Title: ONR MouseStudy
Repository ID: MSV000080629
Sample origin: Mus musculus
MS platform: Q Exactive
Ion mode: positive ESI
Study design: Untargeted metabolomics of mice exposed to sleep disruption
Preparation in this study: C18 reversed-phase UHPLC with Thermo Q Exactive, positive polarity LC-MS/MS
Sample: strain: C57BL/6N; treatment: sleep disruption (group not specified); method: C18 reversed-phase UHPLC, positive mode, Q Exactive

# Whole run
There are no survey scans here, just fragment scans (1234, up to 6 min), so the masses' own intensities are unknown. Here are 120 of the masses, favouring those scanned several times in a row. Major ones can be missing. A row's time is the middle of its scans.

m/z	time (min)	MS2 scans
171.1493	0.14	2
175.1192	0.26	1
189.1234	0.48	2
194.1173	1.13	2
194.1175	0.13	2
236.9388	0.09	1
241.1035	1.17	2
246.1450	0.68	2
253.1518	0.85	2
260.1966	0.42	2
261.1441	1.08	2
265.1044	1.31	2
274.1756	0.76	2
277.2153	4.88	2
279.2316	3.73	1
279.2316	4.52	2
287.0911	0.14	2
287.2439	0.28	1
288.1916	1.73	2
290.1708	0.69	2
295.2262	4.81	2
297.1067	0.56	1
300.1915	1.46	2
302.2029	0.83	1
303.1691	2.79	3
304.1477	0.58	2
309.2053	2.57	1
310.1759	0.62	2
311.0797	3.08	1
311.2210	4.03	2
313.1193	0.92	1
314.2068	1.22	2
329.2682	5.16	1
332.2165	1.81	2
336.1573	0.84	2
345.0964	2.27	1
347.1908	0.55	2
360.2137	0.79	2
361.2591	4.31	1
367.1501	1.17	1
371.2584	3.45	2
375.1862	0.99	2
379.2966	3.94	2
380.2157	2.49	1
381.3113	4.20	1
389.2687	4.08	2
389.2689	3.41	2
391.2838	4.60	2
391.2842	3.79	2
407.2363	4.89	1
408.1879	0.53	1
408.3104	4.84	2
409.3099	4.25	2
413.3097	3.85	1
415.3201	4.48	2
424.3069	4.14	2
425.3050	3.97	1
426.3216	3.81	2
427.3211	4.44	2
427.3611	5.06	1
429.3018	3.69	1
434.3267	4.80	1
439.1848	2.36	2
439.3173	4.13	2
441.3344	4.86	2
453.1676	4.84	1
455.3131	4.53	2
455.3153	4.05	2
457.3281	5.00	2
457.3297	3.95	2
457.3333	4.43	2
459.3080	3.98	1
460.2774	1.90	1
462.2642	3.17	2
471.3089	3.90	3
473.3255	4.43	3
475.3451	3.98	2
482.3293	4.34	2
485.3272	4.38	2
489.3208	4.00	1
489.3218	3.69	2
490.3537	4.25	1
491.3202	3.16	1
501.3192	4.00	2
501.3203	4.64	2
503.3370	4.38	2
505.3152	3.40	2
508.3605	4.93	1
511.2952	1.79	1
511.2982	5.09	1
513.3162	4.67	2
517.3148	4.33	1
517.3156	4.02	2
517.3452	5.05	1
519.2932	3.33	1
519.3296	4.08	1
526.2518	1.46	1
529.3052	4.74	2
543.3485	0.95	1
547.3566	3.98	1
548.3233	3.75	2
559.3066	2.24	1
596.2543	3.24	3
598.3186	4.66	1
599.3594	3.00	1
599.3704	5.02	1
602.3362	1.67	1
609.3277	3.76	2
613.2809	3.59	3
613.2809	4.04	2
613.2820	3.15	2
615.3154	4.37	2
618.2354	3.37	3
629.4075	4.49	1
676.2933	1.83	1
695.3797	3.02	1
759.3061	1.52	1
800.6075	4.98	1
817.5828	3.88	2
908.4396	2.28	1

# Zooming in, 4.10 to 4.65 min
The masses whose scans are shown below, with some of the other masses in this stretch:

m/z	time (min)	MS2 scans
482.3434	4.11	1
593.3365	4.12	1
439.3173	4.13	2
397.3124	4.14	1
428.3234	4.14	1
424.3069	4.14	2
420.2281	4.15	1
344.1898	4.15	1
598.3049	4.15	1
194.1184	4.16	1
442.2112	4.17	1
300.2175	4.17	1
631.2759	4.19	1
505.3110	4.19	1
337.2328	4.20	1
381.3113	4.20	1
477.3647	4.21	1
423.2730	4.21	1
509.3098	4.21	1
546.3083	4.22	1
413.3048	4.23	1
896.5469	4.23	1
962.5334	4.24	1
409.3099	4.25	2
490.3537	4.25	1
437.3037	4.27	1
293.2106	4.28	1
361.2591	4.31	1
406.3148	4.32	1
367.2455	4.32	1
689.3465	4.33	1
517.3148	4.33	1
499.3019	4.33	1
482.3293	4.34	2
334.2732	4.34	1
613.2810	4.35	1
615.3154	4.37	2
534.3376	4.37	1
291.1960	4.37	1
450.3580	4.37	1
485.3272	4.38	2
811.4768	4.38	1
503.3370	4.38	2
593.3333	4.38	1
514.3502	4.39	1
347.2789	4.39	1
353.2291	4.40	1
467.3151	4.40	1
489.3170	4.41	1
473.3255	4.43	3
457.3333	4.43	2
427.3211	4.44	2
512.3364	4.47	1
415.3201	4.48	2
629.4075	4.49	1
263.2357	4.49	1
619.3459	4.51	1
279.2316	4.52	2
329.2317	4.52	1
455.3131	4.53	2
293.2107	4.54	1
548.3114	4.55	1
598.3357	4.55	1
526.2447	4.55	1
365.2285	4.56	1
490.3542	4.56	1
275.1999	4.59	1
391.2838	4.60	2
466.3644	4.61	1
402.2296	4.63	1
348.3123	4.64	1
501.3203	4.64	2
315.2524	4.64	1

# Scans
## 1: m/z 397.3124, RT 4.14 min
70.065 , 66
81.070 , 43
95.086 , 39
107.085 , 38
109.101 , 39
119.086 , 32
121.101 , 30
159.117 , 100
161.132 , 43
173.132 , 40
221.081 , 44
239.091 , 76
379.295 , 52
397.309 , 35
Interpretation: By mass alone: 173.132 C13H17+, 161.132 C12H17+, 159.117 C12H15+, 121.101 C9H13+, 119.086 C9H11+, 109.101 C8H13+, 107.085 C8H11+, 95.086 C7H11+, 81.070 C6H9+, 70.065 C4H8N+. Commonly read as 70.065 (proline immonium), though other structures fit.

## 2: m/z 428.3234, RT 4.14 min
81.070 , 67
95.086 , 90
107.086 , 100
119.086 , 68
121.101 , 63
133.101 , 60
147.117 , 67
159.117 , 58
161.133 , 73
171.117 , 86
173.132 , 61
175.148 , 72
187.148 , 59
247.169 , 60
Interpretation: Ion formula C28H43O3+; adduct and structure open. The selected precursor is its M+1 isotope peak. Estimated probability 0.97.

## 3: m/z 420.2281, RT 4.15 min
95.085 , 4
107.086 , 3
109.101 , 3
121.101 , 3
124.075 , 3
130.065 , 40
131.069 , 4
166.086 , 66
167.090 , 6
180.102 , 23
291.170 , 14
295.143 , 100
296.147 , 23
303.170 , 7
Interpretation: C25H30N3O3+; most likely C25H29N3O3 as [M+H]+. No structure assigned. Estimated probability 0.80.
Assigned peaks:
130.065: C9H8N+
166.086: C9H12NO2+
180.102: C10H14NO2+
291.170: C16H23N2O3+
295.143: C18H19N2O2+
303.170: C17H23N2O3+

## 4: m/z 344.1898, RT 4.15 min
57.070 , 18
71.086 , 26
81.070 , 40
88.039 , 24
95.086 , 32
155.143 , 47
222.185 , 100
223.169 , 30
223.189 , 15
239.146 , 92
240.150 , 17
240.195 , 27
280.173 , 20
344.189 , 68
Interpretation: C17H30NO4S+; most likely C17H29NO4S as [M+H]+. No structure assigned. Estimated probability 0.77. Likely class: Carboxylic acids and derivatives.
Assigned peaks:
57.070: C4H9+
71.086: C5H11+
81.070: C6H9+
88.039: C3H6NO2+
95.086: C7H11+
155.143: C10H19O+
222.185: C14H24NO+
223.169: C14H23O2+
239.146: C14H23OS+
240.195: C14H26NO2+
280.173: C16H26NOS+
344.189: precursor

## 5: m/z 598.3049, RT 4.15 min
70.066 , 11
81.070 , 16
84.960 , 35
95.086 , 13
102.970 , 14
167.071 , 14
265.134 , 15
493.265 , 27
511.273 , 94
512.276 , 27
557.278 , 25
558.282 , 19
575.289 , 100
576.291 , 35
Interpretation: By mass alone: 95.086 C7H11+, 81.070 C6H9+, 70.066 C4H8N+.

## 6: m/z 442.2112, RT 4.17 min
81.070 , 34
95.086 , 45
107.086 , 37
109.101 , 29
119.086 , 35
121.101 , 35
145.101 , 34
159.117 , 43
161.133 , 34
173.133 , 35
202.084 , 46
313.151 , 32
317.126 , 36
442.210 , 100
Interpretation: Appears at about the same time as scan 3, and the two masses fit one molecule, C25H29N3O3, as [M+H]+ there and [M+Na]+ here. The ion is then C25H29N3NaO3+.
Assigned peaks:
81.070: C6H9+
95.086: C7H11+
107.086: C8H11+
109.101: C8H13+
119.086: C9H11+
121.101: C9H13+
145.101: C11H13+
159.117: C12H15+
161.133: C12H17+
173.133: C13H17+
202.084: C10H13NNaO2+
313.151: C16H22N2NaO3+
317.126: C18H18N2NaO2+
442.210: precursor

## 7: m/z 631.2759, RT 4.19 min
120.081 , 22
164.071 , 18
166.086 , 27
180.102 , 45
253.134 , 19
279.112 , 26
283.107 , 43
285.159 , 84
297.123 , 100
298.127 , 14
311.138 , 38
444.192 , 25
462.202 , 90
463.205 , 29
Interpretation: By mass alone: 120.081 C8H10N+. Commonly read as 120.081 (phenylalanine immonium), though other structures fit.

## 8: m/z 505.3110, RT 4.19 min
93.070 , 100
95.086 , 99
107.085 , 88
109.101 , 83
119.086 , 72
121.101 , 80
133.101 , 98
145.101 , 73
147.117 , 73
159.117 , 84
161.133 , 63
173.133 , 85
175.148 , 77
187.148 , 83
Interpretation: By mass alone: 173.133 C13H17+, 161.133 C12H17+, 159.117 C12H15+, 147.117 C11H15+, 145.101 C11H13+, 133.101 C10H13+, 121.101 C9H13+, 119.086 C9H11+, 109.101 C8H13+, 107.085 C8H11+, 95.086 C7H11+, 93.070 C7H9+. Tentative formulas, best first: C24H45N2O9+ 0.36.

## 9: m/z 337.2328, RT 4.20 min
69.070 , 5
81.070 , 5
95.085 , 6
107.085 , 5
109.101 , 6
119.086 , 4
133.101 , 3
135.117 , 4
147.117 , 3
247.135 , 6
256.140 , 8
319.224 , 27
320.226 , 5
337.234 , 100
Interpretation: C18H34NaO4+; most likely C18H34O4 as [M+Na]+. No structure assigned. Estimated probability 0.71.
Assigned peaks:
69.070: C5H9+
81.070: C6H9+
95.085: C7H11+
107.085: C8H11+
109.101: C8H13+
119.086: C9H11+
133.101: C10H13+
135.117: C10H15+
147.117: C11H15+
319.224: C18H32NaO3+
337.234: precursor

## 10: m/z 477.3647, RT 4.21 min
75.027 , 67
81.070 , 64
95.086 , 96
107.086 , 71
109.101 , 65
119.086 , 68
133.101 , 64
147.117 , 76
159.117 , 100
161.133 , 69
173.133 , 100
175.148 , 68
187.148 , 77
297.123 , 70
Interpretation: Best ion formula, uncertain: C26H50N2NaO4+. Another ion of the same compound would help confirm this. Estimated probability 0.65.
Assigned peaks:
81.070: C6H9+
95.086: C7H11+
107.086: C8H11+
109.101: C8H13+
119.086: C9H11+
133.101: C10H13+
147.117: C11H15+
159.117: C12H15+
161.133: C12H17+
173.133: C13H17+
175.148: C13H19+
187.148: C14H19+

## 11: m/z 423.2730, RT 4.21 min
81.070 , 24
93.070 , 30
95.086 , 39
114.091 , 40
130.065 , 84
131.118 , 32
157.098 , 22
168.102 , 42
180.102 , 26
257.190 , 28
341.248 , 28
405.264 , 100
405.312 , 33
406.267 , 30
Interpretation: Mass differences fit H2O to 405.264. By mass alone: 131.118 C6H15N2O+, 130.065 C9H8N+, 114.091 C6H12NO+, 95.086 C7H11+, 93.070 C7H9+, 81.070 C6H9+. Commonly read as 130.065 (indole methylene), though other structures fit. Tentative formulas, best first: C25H35N4O2+ 0.09.

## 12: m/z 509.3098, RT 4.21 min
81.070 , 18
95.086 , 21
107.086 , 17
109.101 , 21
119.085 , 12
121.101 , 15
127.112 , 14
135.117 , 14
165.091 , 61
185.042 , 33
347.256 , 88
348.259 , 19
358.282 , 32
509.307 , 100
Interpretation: C26H46NaO8+; most likely C26H46O8 as [M+Na]+. No structure assigned. Estimated probability 0.89.
Assigned peaks:
81.070: C6H9+
95.086: C7H11+
107.086: C8H11+
109.101: C8H13+
119.085: C9H11+
121.101: C9H13+
127.112: C8H15O+
135.117: C10H15+
165.091: C10H13O2+
185.042: C6H10NaO5+
347.256: C20H36NaO3+
509.307: precursor

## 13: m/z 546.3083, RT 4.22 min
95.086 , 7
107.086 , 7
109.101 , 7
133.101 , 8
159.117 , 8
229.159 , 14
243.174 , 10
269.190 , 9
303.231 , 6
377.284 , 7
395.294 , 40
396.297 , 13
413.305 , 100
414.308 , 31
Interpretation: Best ion formula, uncertain: C27H48NO8S+.

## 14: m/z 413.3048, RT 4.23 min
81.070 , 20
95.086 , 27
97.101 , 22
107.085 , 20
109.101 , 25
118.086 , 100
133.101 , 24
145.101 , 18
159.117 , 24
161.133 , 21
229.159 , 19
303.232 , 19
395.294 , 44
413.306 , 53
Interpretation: Ion formula C27H41O3+; adduct and structure open. Estimated probability 0.92. Likely class: Steroids and steroid derivatives.
Ranked candidates for C27H40O3 [M+H]+:
Calcipotriol, C=C1C(=CC=C2CCCC3(C)C2CCC3C(C)C=CC(O)C2CC2)CC(O)CC1O 10%
none of these 90%
Assigned peaks:
81.070: C6H9+
95.086: C7H11+
97.101: C7H13+
107.085: C8H11+
109.101: C8H13+
133.101: C10H13+
145.101: C11H13+
159.117: C12H15+
161.133: C12H17+
229.159: C16H21O+
303.232: C20H31O2+
395.294: C27H39O2+
413.306: precursor

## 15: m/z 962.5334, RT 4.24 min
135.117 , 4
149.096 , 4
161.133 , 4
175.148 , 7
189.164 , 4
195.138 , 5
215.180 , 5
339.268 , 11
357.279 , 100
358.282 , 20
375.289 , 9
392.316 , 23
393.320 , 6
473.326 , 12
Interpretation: Tentatively Ursodeoxycholic acid 3-sulfate, CC(CCC(=O)O)C1CCC2C3C(O)CC4CC(OS(=O)(=O)O)CCC4(C)C3CCC12C or a related isomer (C24H40O7S, [2M+NH4]+). Another ion of the same compound would help confirm this. Estimated probability 0.69.
Assigned peaks:
135.117: C10H15+
149.096: C10H13O+
161.133: C12H17+
175.148: C13H19+
189.164: C14H21+
195.138: C12H19O2+
215.180: C16H23+
339.268: C24H35O+
357.279: C24H37O2+
375.289: C24H39O3+
392.316: C24H42NO3+

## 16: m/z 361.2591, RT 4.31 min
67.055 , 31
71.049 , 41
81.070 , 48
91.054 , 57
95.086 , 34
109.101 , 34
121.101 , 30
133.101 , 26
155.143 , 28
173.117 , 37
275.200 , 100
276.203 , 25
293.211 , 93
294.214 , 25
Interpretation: A weak lead: FA 18:1;O4 methyl ester, C19H36O6, [M+H]+. Estimated probability 0.58.
Assigned peaks:
67.055: C5H7+
71.049: C4H7O+
81.070: C6H9+
91.054: C7H7+
95.086: C7H11+
109.101: C8H13+
121.101: C9H13+
133.101: C10H13+
155.143: C10H19O+
173.117: C9H17O3+
275.200: C18H27O2+
293.211: C18H29O3+

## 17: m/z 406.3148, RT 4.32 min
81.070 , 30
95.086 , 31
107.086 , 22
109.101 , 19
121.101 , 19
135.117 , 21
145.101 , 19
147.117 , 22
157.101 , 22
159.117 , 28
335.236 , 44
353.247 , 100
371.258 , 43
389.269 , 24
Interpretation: By mass alone: 159.117 C12H15+, 157.101 C12H13+, 147.117 C11H15+, 145.101 C11H13+, 135.117 C10H15+, 121.101 C9H13+, 109.101 C8H13+, 107.086 C8H11+, 95.086 C7H11+, 81.070 C6H9+.

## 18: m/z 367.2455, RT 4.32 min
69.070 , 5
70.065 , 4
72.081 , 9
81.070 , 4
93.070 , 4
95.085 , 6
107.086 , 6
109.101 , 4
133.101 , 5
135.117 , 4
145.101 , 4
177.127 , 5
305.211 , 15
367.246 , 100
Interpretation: By mass alone: 145.101 C11H13+, 135.117 C10H15+, 133.101 C10H13+, 109.101 C8H13+, 107.086 C8H11+, 95.085 C7H11+, 93.070 C7H9+, 81.070 C6H9+, 72.081 C4H10N+, 70.065 C4H8N+, 69.070 C5H9+. Commonly read as 70.065 (proline immonium), though other structures fit.

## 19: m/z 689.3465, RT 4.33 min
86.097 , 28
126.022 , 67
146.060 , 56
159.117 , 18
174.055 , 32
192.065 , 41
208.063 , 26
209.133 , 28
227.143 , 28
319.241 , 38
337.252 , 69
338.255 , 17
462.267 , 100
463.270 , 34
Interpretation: By mass alone: 159.117 C12H15+, 86.097 C5H12N+. Commonly read as 86.097 (leucine or isoleucine immonium), though other structures fit.

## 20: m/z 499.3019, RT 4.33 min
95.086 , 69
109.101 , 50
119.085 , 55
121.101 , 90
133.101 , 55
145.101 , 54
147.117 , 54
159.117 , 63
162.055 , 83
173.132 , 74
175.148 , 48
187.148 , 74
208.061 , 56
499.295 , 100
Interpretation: By mass alone: 173.132 C13H17+, 159.117 C12H15+, 147.117 C11H15+, 145.101 C11H13+, 133.101 C10H13+, 121.101 C9H13+, 119.085 C9H11+, 109.101 C8H13+, 95.086 C7H11+.

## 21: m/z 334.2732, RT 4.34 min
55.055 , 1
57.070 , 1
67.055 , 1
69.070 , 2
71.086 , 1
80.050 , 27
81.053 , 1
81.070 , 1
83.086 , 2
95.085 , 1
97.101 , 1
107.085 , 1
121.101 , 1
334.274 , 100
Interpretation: Likely 16-pyridin-1-ium-1-ylhexadecanoic acid, O=C(O)CCCCCCCCCCCCCCC[n+]1ccccc1 or a close isomer (C21H36NO2, [M]+). Estimated probability 0.72.
Assigned peaks:
57.070: C4H9+
69.070: C5H9+
80.050: C5H6N+
81.070: C6H9+
83.086: C6H11+
95.085: C7H11+
334.274: precursor

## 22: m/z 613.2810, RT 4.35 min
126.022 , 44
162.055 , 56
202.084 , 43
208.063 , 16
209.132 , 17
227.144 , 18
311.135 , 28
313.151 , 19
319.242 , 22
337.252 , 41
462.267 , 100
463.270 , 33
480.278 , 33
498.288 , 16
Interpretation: Tentatively 3-Sulfocholyltaurine, CC(CCC(=O)NCCS(=O)(=O)O)C1CCC2C3C(O)CC4CC(OS(=O)(=O)O)CCC4(C)C3CC(O)C12C or a related isomer (C26H45NO10S2, [M+NH4]+). Estimated probability 0.51. Likely class: Steroids and steroid derivatives.
Ranked candidates for C26H45NO10S2 [M+NH4]+:
3-Sulfocholyltaurine, CC(CCC(=O)NCCS(=O)(=O)O)C1CCC2C3C(O)CC4CC(OS(=O)(=O)O)CCC4(C)C3CC(O)C12C 10%
CC(CCC(=O)NCCS(=O)(=O)O)C1CCC2C3C(OS(=O)(=O)O)CC4CC(O)CCC4(C)C3CC(O)C12C 4%
none of these 86%
Assigned peaks:
126.022: C2H8NO3S+
162.055: C9H8NO2+
208.063: C7H14NO4S+
227.144: C16H19O+
311.135: C13H27O4S2+
480.278: C22H42NO10+

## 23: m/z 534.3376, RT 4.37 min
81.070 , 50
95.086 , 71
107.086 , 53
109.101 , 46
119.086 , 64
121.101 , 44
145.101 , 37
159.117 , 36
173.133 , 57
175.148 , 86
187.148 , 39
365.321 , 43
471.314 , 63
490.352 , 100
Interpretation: By mass alone: 173.133 C13H17+, 159.117 C12H15+, 145.101 C11H13+, 121.101 C9H13+, 119.086 C9H11+, 109.101 C8H13+, 107.086 C8H11+, 95.086 C7H11+, 81.070 C6H9+.

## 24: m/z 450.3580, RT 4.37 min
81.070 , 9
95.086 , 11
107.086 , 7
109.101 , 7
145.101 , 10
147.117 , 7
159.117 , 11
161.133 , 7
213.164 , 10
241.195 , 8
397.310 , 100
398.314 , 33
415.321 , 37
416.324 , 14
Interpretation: C27H48NO4+; most likely C27H44O4 as [M+NH4]+. No structure assigned. Estimated probability 0.90. Likely class: Steroids and steroid derivatives.
Ranked candidates for C27H44O4 [M+NH4]+:
3beta,7alpha-Dihydroxy-5-cholestenoate, CC(CCCC(C)C1CCC2C3C(O)C=C4CC(O)CCC4(C)C3CCC12C)C(=O)O 17%
CC(CCCC(C)C1CCC2C3=CCC4CC(O)CCC4(C)C3CC(O)C21C)C(=O)O (in silico) 3%
none of these 80%
Assigned peaks:
81.070: C6H9+
95.086: C7H11+
107.086: C8H11+
109.101: C8H13+
145.101: C11H13+
147.117: C11H15+
159.117: C12H15+
161.133: C12H17+
213.164: C16H21+
241.195: C18H25+
397.310: C27H41O2+
415.321: C27H43O3+

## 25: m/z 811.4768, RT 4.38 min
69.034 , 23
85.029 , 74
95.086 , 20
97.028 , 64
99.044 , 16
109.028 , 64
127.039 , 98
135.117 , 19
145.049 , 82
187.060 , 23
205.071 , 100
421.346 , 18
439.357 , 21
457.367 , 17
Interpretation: By mass alone: 135.117 C10H15+, 109.028 C6H5O2+, 97.028 C5H5O2+, 95.086 C7H11+, 85.029 C4H5O2+, 69.034 C4H5O+.

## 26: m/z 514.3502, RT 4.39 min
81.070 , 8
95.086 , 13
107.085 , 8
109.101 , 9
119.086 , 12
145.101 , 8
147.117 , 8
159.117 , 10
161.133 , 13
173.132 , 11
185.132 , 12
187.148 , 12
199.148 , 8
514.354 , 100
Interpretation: Best ion formula, uncertain: C31H48NO5+. This scan alone may not settle the call. Estimated probability 0.69.
Assigned peaks:
81.070: C6H9+
95.086: C7H11+
107.085: C8H11+
109.101: C8H13+
119.086: C9H11+
145.101: C11H13+
147.117: C11H15+
159.117: C12H15+
161.133: C12H17+
173.132: C13H17+
185.132: C14H17+
187.148: C14H19+
199.148: C15H19+
514.354: precursor

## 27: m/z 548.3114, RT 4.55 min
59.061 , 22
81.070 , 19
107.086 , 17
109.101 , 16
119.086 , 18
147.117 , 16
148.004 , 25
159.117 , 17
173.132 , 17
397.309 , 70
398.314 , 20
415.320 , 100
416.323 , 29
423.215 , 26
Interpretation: By mass alone: 173.132 C13H17+, 159.117 C12H15+, 147.117 C11H15+, 119.086 C9H11+, 109.101 C8H13+, 107.086 C8H11+, 81.070 C6H9+, 59.061 C2H7N2+.

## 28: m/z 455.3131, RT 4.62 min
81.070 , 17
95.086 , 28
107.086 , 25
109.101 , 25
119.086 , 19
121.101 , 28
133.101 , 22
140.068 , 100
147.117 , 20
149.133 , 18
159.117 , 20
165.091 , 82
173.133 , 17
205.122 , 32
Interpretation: Best ion formula, uncertain: C29H43O4+. Estimated probability 0.69.
Assigned peaks:
81.070: C6H9+
95.086: C7H11+
107.086: C8H11+
109.101: C8H13+
119.086: C9H11+
121.101: C9H13+
133.101: C10H13+
147.117: C11H15+
149.133: C11H17+
159.117: C12H15+
165.091: C10H13O2+
173.133: C13H17+
205.122: C13H17O2+

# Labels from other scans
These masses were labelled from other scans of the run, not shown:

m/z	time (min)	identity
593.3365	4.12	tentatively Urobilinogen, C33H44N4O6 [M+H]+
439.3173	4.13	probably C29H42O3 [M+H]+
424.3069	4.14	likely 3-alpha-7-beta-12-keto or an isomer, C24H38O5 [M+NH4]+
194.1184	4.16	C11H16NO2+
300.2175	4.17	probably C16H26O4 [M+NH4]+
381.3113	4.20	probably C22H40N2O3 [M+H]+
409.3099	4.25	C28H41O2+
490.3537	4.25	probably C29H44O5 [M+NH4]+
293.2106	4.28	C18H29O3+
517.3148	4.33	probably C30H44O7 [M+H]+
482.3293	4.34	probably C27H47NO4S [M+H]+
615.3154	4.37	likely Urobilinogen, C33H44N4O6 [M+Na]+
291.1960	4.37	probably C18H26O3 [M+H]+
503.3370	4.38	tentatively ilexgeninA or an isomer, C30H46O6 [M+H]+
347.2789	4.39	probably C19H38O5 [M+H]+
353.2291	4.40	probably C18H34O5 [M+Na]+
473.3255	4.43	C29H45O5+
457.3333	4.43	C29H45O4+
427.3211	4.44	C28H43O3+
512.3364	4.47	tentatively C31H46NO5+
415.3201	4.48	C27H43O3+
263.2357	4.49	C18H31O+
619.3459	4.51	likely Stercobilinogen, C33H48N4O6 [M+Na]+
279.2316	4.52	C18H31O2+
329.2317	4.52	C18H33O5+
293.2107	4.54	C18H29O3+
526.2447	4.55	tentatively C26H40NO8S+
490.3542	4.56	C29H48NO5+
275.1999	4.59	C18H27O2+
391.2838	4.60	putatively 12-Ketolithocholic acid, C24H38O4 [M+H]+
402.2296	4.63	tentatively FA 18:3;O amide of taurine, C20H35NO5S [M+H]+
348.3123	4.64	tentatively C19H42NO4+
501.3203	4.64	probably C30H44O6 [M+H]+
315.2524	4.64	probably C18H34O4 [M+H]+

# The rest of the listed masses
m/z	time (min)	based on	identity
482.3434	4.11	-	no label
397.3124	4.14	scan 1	no label
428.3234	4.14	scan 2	perhaps an isotope peak of C28H43O3+
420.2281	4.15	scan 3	probably C25H29N3O3 [M+H]+
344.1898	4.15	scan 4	probably C17H29NO4S [M+H]+
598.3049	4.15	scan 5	no label
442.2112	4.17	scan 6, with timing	probably [M+Na]+ of the molecule that gives 420.2281 (C25H29N3O3)
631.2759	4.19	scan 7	no label
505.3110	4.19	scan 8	no label
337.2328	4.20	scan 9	probably C18H34O4 [M+Na]+
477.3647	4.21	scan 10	tentatively C26H50N2NaO4+
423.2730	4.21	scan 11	no label
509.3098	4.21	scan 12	probably C26H46O8 [M+Na]+
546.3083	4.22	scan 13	tentatively C27H48NO8S+
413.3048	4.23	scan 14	C27H41O3+
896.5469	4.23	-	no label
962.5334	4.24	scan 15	tentatively Ursodeoxycholic acid 3-sulfate or an isomer, C24H40O7S [2M+NH4]+
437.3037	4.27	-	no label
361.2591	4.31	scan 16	tentatively FA 18:1;O4 methyl ester, C19H36O6 [M+H]+
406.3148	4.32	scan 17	no label
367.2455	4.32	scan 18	no label
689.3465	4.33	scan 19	no label
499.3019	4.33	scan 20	no label
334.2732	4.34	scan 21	likely 16-pyridin-1-ium-1-ylhexadecanoic acid or an isomer, C21H36NO2 [M]+
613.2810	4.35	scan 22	tentatively 3-Sulfocholyltaurine or an isomer, C26H45NO10S2 [M+NH4]+
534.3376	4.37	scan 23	no label
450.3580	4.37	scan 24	probably C27H44O4 [M+NH4]+
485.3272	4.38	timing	probably [M+H-H2O]+ of the molecule that gives 503.3370 (tentatively ilexgeninA or an isomer)
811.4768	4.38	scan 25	no label
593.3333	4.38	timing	probably [M+H]+ of the molecule that gives 615.3154 (likely Urobilinogen)
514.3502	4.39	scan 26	tentatively C31H48NO5+
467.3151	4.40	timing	probably [M+H-2H2O]+ of the molecule that gives 503.3370 (tentatively ilexgeninA or an isomer)
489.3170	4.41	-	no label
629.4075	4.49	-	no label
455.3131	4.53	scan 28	tentatively C29H43O4+
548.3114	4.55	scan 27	no label
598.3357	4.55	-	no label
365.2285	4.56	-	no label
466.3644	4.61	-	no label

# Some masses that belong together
- At 4.15 min, 2 masses probably come from one molecule, C25H29N3O3: 420.2281 [M+H]+ and 442.2112 [M+Na]+.
- At 4.37 min, 2 masses probably come from one molecule, likely Urobilinogen (C33H44N4O6): 615.3154 [M+Na]+ and 593.3333 [M+H]+.
- At 4.38 min, 3 masses probably come from one molecule, tentatively ilexgeninA or an isomer (C30H46O6): 503.3370 [M+H]+, 485.3272 [M+H-H2O]+ and 467.3151 [M+H-2H2O]+.